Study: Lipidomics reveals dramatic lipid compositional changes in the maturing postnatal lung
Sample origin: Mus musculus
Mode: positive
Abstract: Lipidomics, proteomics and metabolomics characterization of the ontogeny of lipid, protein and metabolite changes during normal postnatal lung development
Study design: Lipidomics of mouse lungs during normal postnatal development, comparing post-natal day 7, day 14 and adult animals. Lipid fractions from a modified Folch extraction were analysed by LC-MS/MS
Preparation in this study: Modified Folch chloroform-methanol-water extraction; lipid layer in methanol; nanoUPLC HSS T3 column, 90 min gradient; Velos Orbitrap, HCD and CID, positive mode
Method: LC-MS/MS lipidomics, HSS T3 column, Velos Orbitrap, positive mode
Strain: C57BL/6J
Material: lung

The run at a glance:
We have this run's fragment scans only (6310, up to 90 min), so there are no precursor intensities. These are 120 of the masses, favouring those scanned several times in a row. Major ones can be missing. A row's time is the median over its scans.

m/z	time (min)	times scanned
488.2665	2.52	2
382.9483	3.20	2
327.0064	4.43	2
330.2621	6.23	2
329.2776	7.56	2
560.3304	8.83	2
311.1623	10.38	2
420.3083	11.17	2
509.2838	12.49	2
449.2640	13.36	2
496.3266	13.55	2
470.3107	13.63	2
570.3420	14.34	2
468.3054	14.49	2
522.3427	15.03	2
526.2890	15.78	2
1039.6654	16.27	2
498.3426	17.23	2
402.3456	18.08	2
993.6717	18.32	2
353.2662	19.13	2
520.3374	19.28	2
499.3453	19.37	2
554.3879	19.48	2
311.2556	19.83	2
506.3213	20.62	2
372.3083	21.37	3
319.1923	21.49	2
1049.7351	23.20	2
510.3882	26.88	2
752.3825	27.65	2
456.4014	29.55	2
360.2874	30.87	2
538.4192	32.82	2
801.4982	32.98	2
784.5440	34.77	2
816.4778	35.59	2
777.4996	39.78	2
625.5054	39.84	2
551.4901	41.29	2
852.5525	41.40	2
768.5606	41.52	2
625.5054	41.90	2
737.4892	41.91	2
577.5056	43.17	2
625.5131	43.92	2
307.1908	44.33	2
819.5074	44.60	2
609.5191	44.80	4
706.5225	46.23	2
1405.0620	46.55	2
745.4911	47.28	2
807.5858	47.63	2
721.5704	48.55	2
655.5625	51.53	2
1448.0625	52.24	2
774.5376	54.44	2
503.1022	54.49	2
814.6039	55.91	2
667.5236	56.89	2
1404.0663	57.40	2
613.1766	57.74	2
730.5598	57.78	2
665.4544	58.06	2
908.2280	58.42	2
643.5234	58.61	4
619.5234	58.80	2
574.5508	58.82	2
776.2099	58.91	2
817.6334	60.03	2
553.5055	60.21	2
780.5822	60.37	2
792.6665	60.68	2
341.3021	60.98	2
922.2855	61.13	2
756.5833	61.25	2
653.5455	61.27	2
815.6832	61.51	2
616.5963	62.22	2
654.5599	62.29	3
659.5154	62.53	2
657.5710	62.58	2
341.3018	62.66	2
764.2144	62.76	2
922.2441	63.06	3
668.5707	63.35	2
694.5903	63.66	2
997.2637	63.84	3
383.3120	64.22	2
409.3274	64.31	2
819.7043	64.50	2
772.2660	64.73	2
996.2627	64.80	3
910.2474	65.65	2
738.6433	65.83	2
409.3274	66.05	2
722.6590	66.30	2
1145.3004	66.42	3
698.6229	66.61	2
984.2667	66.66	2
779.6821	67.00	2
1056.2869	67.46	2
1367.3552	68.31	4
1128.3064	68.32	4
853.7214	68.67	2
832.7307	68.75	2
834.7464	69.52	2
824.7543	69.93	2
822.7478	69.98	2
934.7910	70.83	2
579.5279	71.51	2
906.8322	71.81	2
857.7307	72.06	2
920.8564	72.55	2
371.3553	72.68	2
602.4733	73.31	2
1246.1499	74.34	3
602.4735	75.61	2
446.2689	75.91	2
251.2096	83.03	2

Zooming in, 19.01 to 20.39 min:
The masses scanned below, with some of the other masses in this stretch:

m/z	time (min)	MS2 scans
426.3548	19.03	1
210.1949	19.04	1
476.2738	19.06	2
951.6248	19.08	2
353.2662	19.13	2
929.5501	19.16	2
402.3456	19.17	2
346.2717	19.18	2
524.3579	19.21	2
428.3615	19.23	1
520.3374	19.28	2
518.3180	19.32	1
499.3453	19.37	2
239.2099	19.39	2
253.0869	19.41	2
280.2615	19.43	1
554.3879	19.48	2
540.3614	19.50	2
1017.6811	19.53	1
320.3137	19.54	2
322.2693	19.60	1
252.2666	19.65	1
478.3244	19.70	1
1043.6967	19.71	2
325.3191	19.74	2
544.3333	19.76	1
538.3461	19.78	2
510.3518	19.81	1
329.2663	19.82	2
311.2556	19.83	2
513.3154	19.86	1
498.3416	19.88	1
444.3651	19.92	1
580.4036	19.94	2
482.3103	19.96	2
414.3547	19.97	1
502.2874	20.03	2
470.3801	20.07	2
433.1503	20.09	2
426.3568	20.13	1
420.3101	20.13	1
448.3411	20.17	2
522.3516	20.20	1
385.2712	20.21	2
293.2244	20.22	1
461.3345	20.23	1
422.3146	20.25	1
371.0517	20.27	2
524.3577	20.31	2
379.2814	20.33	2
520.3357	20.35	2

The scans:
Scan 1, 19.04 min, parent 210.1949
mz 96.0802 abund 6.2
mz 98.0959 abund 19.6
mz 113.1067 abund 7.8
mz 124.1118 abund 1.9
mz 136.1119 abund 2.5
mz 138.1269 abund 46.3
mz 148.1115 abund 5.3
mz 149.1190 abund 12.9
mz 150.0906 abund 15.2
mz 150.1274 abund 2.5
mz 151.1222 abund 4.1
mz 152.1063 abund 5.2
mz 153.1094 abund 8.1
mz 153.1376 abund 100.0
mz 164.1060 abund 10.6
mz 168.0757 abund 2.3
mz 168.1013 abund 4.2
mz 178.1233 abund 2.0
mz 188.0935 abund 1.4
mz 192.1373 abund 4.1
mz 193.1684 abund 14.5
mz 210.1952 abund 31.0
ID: Ion C12H24N3+, likely [M+H]+ of C12H23N3; structure open. (p = 0.85).
Fragment ions: 96.0802 C6H10N+ | 98.0959 C6H12N+ | 113.1067 C6H13N2+ | 138.1269 C9H16N+ | 149.1190 C10H15N+• | 153.1376 C9H17N2+ | 193.1684 C12H21N2+ | 210.1952 C12H24N3+ (precursor)

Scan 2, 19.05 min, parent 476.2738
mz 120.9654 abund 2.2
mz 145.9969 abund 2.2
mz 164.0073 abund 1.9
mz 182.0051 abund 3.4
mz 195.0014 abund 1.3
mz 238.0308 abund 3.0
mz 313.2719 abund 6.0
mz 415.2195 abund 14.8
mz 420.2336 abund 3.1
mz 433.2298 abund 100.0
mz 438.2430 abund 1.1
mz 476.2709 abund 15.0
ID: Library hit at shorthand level: LPE 16:0 | C21H44NO7P | [M+Na]+.
Fragment ions: 145.9969 C2H6NNaO3P+ | 164.0073 C2H8NNaO4P+ | 195.0014 C3H9NaO6P+ | 313.2719 C19H37O3+ | 415.2195 C19H37NaO6P+ | 433.2298 C19H39NaO7P+ | 476.2709 C21H44NNaO7P+ (precursor)

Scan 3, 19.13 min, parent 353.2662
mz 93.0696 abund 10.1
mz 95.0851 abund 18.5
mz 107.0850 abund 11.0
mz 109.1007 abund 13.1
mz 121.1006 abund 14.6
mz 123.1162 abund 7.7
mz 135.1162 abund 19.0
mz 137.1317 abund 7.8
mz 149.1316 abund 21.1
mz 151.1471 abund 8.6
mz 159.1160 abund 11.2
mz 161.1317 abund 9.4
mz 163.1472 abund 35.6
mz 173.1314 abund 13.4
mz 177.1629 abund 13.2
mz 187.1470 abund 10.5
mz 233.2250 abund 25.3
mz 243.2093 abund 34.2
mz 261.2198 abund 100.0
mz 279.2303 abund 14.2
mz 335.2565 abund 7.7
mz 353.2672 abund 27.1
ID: Ion C21H37O4+, likely [M+H]+ of C21H36O4; structure open. (p = 0.97). Class: Fatty Acyls.
Fragment ions: 93.0696 C7H9+ | 95.0851 C7H11+ | 107.0850 C8H11+ | 109.1007 C8H13+ | 121.1006 C9H13+ | 123.1162 C9H15+ | 135.1162 C10H15+ | 137.1317 C10H17+ | 149.1316 C11H17+ | 151.1471 C11H19+ | 159.1160 C12H15+ | 161.1317 C12H17+ | 163.1472 C12H19+ | 173.1314 C13H17+ | 177.1629 C13H21+ | 187.1470 C14H19+ | 233.2250 C17H29+ | 243.2093 C18H27+ | 261.2198 C18H29O+ | 279.2303 C18H31O2+ | 335.2565 C21H35O3+ | 353.2672 C21H37O4+ (precursor)

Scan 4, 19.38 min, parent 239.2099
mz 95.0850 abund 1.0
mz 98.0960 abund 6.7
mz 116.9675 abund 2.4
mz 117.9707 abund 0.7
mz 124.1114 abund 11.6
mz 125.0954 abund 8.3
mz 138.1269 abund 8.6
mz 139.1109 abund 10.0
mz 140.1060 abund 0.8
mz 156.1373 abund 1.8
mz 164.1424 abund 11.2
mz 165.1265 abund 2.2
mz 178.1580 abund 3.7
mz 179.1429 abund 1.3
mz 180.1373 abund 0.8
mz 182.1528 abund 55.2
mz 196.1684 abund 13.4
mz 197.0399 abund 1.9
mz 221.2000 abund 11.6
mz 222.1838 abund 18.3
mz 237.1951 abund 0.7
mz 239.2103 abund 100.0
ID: Ion C14H27N2O+, likely [M+H]+ of C14H26N2O; structure open. (p = 0.72).
Fragment ions: 98.0960 C6H12N+ | 124.1114 C8H14N+ | 125.0954 C8H13O+ | 138.1269 C9H16N+ | 139.1109 C9H15O+ | 164.1424 C11H18N+ | 178.1580 C12H20N+ | 182.1528 C11H20NO+ | 196.1684 C12H22NO+ | 221.2000 C14H25N2+ | 222.1838 C14H24NO+ | 239.2103 C14H27N2O+ (precursor)

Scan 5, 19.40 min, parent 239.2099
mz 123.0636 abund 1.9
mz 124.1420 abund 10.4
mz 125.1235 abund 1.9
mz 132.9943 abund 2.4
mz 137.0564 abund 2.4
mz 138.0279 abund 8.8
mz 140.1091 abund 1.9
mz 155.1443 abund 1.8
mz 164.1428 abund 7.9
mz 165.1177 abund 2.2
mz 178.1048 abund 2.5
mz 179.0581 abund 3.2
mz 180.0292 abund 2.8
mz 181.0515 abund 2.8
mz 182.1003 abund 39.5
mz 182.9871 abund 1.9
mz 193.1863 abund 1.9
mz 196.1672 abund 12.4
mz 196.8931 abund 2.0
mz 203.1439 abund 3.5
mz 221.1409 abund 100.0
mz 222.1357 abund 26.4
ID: Ion formula C14H27N2O+; adduct and structure open. This scan alone may not settle the call. Much of the strong signal is not assigned to this ion.

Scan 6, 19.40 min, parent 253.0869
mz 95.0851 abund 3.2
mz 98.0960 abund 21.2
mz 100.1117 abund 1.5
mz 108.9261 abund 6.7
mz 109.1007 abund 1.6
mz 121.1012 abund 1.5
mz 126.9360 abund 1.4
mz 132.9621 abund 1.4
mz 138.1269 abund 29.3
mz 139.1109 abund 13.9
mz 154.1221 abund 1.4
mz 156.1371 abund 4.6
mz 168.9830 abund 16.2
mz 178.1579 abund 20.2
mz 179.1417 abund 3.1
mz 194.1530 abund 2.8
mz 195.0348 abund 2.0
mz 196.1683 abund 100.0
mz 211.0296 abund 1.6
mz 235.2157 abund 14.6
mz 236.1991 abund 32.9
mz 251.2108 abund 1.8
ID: By mass alone: 139.1109 C9H15O+. Formula: undetermined. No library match.

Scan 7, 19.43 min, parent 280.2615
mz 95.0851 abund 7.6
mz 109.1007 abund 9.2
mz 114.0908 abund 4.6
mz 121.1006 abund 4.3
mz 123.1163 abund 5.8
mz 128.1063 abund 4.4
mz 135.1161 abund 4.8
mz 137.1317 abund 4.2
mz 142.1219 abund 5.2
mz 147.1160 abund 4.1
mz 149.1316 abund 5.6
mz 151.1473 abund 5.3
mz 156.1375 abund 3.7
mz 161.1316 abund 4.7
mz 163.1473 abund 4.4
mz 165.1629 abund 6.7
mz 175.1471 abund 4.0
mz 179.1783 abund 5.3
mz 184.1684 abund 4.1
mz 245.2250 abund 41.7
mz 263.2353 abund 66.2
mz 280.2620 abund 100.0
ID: Ion formula C18H34NO+; adduct and structure open. (p = 1.00). Class: Fatty Acyls.
Fragment ions: 95.0851 C7H11+ | 109.1007 C8H13+ | 114.0908 C6H12NO+ | 121.1006 C9H13+ | 123.1163 C9H15+ | 128.1063 C7H14NO+ | 135.1161 C10H15+ | 137.1317 C10H17+ | 142.1219 C8H16NO+ | 147.1160 C11H15+ | 149.1316 C11H17+ | 151.1473 C11H19+ | 156.1375 C9H18NO+ | 163.1473 C12H19+ | 165.1629 C12H21+ | 179.1783 C13H23+ | 184.1684 C11H22NO+ | 245.2250 C18H29+ | 263.2353 C18H31O+ | 280.2620 C18H34NO+ (precursor)

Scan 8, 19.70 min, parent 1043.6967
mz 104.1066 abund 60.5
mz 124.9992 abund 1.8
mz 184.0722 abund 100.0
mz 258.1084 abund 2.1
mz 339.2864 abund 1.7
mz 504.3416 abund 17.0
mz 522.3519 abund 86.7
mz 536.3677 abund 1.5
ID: Ion formula C52H105N2O14P2+; adduct and structure open. (p = 0.99). Class: Glycerophospholipids.
Fragment ions: 104.1066 C5H14NO+ | 184.0722 C5H15NO4P+ | 504.3416 C26H51NO6P+

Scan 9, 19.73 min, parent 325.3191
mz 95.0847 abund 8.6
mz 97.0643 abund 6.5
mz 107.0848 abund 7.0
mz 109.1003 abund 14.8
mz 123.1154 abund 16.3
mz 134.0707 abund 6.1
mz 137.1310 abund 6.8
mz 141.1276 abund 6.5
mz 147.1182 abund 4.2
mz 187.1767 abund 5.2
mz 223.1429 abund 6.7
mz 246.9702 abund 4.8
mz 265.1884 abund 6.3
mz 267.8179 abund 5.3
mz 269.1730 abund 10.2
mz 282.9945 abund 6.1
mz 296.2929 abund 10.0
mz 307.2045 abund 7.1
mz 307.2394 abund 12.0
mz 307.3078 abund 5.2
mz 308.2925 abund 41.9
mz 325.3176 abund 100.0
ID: Ion formula C20H41N2O+; adduct and structure open. (p = 0.94).
Fragment ions: 95.0847 C7H11+ | 97.0643 C6H9O+ | 107.0848 C8H11+ | 109.1003 C8H13+ | 123.1154 C9H15+ | 137.1310 C10H17+ | 296.2929 C19H38NO+ | 307.3078 C20H39N2+ | 308.2925 C20H38NO+ | 325.3176 C20H41N2O+ (precursor)

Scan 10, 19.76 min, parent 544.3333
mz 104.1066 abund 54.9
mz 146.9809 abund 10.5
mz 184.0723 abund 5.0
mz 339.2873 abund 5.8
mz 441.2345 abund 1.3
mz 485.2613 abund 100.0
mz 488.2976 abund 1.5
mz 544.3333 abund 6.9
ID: LPC 18:1, C26H52NO7P, [M+Na]+ (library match). Double-bond position and branching are not determined. Class: lysophosphatidylcholine.
Fragment ions: 104.1066 C5H14NO+ | 146.9809 C2H5NaO4P+ | 339.2873 C21H39O3+ | 441.2345 C21H39NaO6P+ | 485.2613 C23H43NaO7P+ | 544.3333 C26H52NNaO7P+ (precursor)

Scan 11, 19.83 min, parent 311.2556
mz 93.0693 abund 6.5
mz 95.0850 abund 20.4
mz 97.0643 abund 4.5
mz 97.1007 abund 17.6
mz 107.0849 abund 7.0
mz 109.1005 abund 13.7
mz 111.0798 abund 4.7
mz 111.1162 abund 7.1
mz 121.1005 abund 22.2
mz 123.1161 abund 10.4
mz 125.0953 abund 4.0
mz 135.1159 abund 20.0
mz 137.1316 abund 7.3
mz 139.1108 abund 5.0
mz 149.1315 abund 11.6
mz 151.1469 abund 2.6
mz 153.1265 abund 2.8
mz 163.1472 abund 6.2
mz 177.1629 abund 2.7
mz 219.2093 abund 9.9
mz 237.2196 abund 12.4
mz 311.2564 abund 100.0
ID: Ion formula C19H35O3+; adduct and structure open. (p = 1.00).
Fragment ions: 93.0693 C7H9+ | 95.0850 C7H11+ | 97.0643 C6H9O+ | 97.1007 C7H13+ | 107.0849 C8H11+ | 109.1005 C8H13+ | 111.0798 C7H11O+ | 111.1162 C8H15+ | 121.1005 C9H13+ | 123.1161 C9H15+ | 125.0953 C8H13O+ | 135.1159 C10H15+ | 137.1316 C10H17+ | 139.1108 C9H15O+ | 149.1315 C11H17+ | 151.1469 C11H19+ | 153.1265 C10H17O+ | 163.1472 C12H19+ | 177.1629 C13H21+ | 219.2093 C16H27+ | 237.2196 C16H29O+ | 311.2564 C19H35O3+ (precursor)

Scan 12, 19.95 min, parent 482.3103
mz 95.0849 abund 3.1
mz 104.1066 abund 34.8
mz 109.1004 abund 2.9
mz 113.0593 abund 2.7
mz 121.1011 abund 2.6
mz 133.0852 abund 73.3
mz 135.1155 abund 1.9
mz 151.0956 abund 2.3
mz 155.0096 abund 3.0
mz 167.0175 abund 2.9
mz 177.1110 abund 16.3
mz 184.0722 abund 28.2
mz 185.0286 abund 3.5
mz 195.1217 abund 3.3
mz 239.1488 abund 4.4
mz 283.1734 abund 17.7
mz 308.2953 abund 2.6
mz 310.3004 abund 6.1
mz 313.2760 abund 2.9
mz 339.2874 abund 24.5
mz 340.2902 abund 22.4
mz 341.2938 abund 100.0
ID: Mass differences fit C2H8NO4P to 341.2938. By mass alone: 133.0852 C6H13O3+, 104.1066 C5H14NO+. Often a marker: 133.0852 (polyethylene glycol unit), 104.1066 (choline); isomers are possible. Formula: undetermined. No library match.

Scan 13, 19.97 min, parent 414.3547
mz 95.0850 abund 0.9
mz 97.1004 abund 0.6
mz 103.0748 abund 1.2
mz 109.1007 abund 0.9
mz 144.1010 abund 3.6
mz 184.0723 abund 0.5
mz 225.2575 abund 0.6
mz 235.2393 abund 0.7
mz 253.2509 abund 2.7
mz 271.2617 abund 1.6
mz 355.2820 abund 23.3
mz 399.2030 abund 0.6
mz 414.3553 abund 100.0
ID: Ion formula C24H48NO4+; adduct and structure open. (p = 1.00). Class: Fatty Acyls.
Fragment ions: 103.0748 C5H11O2+ | 144.1010 C7H14NO2+ | 253.2509 C17H33O+ | 271.2617 C17H35O2+ | 355.2820 C21H39O4+ | 414.3553 C24H48NO4+ (precursor)

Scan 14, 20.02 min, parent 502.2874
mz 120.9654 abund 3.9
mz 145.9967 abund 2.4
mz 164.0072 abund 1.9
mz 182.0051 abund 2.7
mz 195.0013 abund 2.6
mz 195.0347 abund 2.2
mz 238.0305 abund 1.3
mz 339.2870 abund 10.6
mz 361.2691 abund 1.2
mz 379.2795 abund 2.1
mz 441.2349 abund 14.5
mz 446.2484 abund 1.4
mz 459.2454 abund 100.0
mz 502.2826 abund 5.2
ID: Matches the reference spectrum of LPE 18:1: C23H46NO7P, ion [M+Na]+.
Fragment ions: 145.9967 C2H6NNaO3P+ | 164.0072 C2H8NNaO4P+ | 195.0013 C3H9NaO6P+ | 339.2870 C21H39O3+ | 361.2691 C21H38NaO3+ | 379.2795 C21H40NaO4+ | 441.2349 C21H39NaO6P+ | 459.2454 C21H41NaO7P+ | 502.2826 C23H46NNaO7P+ (precursor)

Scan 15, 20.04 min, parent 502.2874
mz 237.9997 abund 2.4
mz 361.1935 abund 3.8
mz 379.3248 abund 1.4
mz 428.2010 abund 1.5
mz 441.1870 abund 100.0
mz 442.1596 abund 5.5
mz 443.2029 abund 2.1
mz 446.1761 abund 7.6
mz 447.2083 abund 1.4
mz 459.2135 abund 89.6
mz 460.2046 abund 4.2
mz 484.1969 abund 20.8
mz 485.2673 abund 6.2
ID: Ion formula C23H46NNaO7P+; adduct and structure open. This scan alone may not settle the call. Much of the strong signal is not assigned to this ion.

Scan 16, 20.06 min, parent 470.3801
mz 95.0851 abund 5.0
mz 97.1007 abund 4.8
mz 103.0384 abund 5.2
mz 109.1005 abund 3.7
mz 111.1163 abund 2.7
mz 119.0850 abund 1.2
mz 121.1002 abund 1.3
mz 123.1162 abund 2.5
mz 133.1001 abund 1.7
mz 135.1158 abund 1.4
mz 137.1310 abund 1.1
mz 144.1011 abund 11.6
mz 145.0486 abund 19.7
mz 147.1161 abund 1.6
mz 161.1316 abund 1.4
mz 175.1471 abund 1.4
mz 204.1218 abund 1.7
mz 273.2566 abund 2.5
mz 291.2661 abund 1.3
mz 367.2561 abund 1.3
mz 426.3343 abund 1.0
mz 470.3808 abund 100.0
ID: A weak lead: CAR 20:1;O, C27H51NO5, [M+H]+. (p = 0.69).
Fragment ions: 95.0851 C7H11+ | 97.1007 C7H13+ | 103.0384 C4H7O3+ | 109.1005 C8H13+ | 111.1163 C8H15+ | 119.0850 C9H11+ | 121.1002 C9H13+ | 123.1162 C9H15+ | 133.1001 C10H13+ | 135.1158 C10H15+ | 137.1310 C10H17+ | 144.1011 C7H14NO2+ | 145.0486 C6H9O4+ | 147.1161 C11H15+ | 161.1316 C12H17+ | 175.1471 C13H19+ | 204.1218 C9H18NO4+ | 291.2661 C20H35O+ | 470.3808 C27H52NO5+ (precursor)

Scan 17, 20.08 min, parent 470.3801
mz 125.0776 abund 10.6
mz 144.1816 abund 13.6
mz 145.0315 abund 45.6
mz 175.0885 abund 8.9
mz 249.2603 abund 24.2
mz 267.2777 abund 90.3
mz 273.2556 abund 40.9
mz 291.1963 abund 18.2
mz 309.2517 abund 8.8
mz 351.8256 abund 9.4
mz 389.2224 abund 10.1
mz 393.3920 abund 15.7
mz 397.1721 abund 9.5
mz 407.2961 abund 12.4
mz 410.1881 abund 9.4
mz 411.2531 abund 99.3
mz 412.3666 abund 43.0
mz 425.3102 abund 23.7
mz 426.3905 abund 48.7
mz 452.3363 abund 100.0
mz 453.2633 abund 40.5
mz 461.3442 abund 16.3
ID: Best ion formula, uncertain: C27H52NO5+. This scan alone may not settle the call.

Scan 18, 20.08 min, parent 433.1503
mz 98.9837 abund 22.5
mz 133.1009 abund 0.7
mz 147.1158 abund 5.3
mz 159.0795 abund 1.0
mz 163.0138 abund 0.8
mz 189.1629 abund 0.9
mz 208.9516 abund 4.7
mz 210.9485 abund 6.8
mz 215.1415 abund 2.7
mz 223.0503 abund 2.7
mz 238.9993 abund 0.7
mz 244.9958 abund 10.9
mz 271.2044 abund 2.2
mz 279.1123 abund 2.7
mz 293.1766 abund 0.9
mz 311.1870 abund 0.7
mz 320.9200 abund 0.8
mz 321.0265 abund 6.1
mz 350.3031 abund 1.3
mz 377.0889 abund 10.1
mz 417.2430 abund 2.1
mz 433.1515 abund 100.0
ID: Mass differences fit C4H8 to 377.0889. By mass alone: 147.1158 C11H15+. Formula: undetermined. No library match.

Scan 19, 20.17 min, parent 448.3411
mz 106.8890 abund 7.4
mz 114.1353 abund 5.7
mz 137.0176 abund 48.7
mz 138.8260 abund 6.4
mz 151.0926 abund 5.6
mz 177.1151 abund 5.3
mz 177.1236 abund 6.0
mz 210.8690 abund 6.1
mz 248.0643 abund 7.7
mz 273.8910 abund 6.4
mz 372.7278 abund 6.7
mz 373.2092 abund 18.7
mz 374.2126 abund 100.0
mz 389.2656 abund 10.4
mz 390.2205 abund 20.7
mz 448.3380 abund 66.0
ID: Best ion formula, uncertain: C27H46NO4+. This scan alone may not settle the call. Much of the strong signal is not assigned to this ion.

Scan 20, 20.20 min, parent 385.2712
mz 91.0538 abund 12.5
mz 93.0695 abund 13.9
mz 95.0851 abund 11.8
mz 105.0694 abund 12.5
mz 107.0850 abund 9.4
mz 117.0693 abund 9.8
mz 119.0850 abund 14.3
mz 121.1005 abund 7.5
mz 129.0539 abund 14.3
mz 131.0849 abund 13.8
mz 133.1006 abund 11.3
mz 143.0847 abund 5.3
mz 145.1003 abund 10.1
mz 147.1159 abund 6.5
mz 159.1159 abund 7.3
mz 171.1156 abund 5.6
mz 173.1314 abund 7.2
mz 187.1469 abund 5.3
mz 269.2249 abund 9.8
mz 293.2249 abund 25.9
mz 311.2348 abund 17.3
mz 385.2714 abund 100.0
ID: A weak lead: MG 22:6, C25H38O4, [M+H-H2O]+. (p = 0.54).
Fragment ions: 91.0538 C7H7+ | 93.0695 C7H9+ | 95.0851 C7H11+ | 105.0694 C8H9+ | 107.0850 C8H11+ | 117.0693 C9H9+ | 119.0850 C9H11+ | 121.1005 C9H13+ | 129.0539 C6H9O3+ | 131.0849 C10H11+ | 133.1006 C10H13+ | 143.0847 C11H11+ | 145.1003 C11H13+ | 147.1159 C11H15+ | 159.1159 C12H15+ | 171.1156 C13H15+ | 173.1314 C13H17+ | 187.1469 C14H19+ | 269.2249 C20H29+ | 293.2249 C22H29+ | 311.2348 C22H31O+ | 385.2714 C25H37O3+ (precursor)

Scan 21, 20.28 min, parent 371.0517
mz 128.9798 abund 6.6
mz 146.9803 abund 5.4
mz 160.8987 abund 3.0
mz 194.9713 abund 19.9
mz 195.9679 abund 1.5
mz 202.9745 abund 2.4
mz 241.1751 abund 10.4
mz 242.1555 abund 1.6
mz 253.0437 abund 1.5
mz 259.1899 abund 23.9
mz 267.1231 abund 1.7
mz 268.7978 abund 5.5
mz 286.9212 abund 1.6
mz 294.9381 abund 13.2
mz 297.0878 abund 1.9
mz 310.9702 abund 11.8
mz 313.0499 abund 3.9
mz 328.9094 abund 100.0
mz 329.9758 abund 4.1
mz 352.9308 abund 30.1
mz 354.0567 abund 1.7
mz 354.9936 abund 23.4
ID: Reads as metal adduct ion. This scan alone may not settle the call. (p = 0.76)

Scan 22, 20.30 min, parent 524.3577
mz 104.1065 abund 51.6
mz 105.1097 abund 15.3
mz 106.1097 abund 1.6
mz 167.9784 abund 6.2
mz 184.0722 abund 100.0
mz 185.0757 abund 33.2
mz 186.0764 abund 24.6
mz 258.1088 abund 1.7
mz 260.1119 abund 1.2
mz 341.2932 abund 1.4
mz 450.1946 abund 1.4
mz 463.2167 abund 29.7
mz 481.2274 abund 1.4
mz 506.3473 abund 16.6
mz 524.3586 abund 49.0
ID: Best ion formula, uncertain: C26H53NO7P+. (p = 0.89) Class: Glycerophospholipids. The selected precursor is its M+2 isotope peak.

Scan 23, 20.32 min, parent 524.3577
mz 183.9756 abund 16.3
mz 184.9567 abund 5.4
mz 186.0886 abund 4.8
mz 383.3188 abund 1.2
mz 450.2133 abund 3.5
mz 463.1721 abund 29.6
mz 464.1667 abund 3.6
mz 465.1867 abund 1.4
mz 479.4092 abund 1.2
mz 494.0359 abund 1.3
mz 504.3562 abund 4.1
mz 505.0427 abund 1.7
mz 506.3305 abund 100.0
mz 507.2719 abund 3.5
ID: Best ion formula, uncertain: C26H53NO7P+. The selected precursor is its M+2 isotope peak.

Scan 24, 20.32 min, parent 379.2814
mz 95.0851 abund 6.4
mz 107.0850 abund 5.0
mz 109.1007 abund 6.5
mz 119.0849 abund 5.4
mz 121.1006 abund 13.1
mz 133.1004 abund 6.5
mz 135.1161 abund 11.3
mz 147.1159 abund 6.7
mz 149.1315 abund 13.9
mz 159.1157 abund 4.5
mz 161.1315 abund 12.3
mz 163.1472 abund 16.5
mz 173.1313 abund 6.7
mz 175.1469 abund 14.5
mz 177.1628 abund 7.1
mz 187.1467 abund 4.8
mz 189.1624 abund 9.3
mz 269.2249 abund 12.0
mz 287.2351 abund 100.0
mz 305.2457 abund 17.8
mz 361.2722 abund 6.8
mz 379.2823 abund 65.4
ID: Ion C23H39O4+, likely [M+H]+ of C23H38O4; structure open. (p = 0.97). Class: Glycerolipids.
Fragment ions: 95.0851 C7H11+ | 107.0850 C8H11+ | 109.1007 C8H13+ | 119.0849 C9H11+ | 121.1006 C9H13+ | 133.1004 C10H13+ | 135.1161 C10H15+ | 147.1159 C11H15+ | 149.1315 C11H17+ | 159.1157 C12H15+ | 161.1315 C12H17+ | 163.1472 C12H19+ | 173.1313 C13H17+ | 175.1469 C13H19+ | 177.1628 C13H21+ | 187.1467 C14H19+ | 189.1624 C14H21+ | 269.2249 C20H29+ | 287.2351 C20H31O+ | 305.2457 C20H33O2+ | 361.2722 C23H37O3+ | 379.2823 C23H39O4+ (precursor)

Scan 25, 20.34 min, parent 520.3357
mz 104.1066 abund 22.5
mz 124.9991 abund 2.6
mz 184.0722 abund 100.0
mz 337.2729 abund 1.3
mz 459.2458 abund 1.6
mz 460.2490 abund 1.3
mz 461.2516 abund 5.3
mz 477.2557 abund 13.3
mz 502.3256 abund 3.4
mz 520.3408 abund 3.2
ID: lysophosphatidylcholine; LPC 18:2; C26H50NO7P; [M+H]+.
Fragment ions: 104.1066 C5H14NO+ | 184.0722 C5H15NO4P+ | 520.3408 C26H51NO7P+ (precursor)

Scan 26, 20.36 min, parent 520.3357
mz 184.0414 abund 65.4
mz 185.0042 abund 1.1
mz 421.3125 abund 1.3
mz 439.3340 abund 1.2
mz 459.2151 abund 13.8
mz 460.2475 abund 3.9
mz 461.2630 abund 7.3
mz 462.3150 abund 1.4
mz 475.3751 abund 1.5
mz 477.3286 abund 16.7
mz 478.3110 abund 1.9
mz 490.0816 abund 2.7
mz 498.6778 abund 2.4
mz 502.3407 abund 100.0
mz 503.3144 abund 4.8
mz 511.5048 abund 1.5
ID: Ion formula C26H51NO7P+; adduct and structure open. This scan alone may not settle the call. Much of the strong signal is not assigned to this ion.

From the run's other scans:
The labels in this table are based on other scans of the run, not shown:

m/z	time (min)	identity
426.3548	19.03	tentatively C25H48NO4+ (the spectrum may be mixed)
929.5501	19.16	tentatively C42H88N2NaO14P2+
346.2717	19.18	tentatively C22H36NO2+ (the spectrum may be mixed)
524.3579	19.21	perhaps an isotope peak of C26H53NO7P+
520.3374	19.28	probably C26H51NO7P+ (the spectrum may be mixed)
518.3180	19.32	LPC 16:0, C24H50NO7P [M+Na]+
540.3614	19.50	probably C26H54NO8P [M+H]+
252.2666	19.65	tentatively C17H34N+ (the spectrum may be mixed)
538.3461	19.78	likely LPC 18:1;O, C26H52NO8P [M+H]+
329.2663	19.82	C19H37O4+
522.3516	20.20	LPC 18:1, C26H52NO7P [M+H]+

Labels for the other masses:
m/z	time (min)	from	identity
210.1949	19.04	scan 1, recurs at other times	probably C12H23N3 [M+H]+ (perhaps background, or a peak's tail)
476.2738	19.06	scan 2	putatively LPE 16:0, C21H44NO7P [M+Na]+
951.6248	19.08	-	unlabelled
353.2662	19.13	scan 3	probably C21H36O4 [M+H]+
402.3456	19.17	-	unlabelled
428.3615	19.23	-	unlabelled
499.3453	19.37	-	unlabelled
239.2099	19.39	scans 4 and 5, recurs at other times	probably C14H26N2O [M+H]+ (perhaps background, or a peak's tail)
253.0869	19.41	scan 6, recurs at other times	unlabelled (perhaps background, or a peak's tail)
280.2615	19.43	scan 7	C18H34NO+
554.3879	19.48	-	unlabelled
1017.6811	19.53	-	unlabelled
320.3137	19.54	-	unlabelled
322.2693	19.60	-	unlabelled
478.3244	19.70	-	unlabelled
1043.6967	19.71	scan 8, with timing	probably [2M+H]+ of the molecule that gives 544.3333 (putatively LPC 18:1)
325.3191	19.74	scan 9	C20H41N2O+
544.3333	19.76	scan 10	putatively LPC 18:1, C26H52NO7P [M+Na]+
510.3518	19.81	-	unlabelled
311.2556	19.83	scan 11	C19H35O3+
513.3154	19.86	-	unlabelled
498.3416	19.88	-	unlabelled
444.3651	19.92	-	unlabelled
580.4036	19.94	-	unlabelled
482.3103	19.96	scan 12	unlabelled
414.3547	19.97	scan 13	C24H48NO4+
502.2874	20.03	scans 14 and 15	putatively LPE 18:1, C23H46NO7P [M+Na]+
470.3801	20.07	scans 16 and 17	tentatively CAR 20:1;O, C27H51NO5 [M+H]+
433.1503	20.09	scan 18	unlabelled
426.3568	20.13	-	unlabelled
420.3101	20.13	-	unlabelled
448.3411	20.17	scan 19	tentatively C27H46NO4+ (the spectrum may be mixed)
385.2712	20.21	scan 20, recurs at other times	tentatively MG 22:6, C25H38O4 [M+H-H2O]+ (perhaps background, or a peak's tail)
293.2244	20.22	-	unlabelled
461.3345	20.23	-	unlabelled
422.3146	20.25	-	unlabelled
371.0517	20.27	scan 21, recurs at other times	probably a metal adduct ion (perhaps background, or a peak's tail)
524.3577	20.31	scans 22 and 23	perhaps an isotope peak of C26H53NO7P+
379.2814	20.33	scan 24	probably C23H38O4 [M+H]+
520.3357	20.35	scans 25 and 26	LPC 18:2, C26H50NO7P [M+H]+

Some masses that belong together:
- At 19.76 min, 2 masses probably come from one molecule, putatively LPC 18:1 (C26H52NO7P): 544.3333 [M+Na]+ and 1043.6967 [2M+H]+.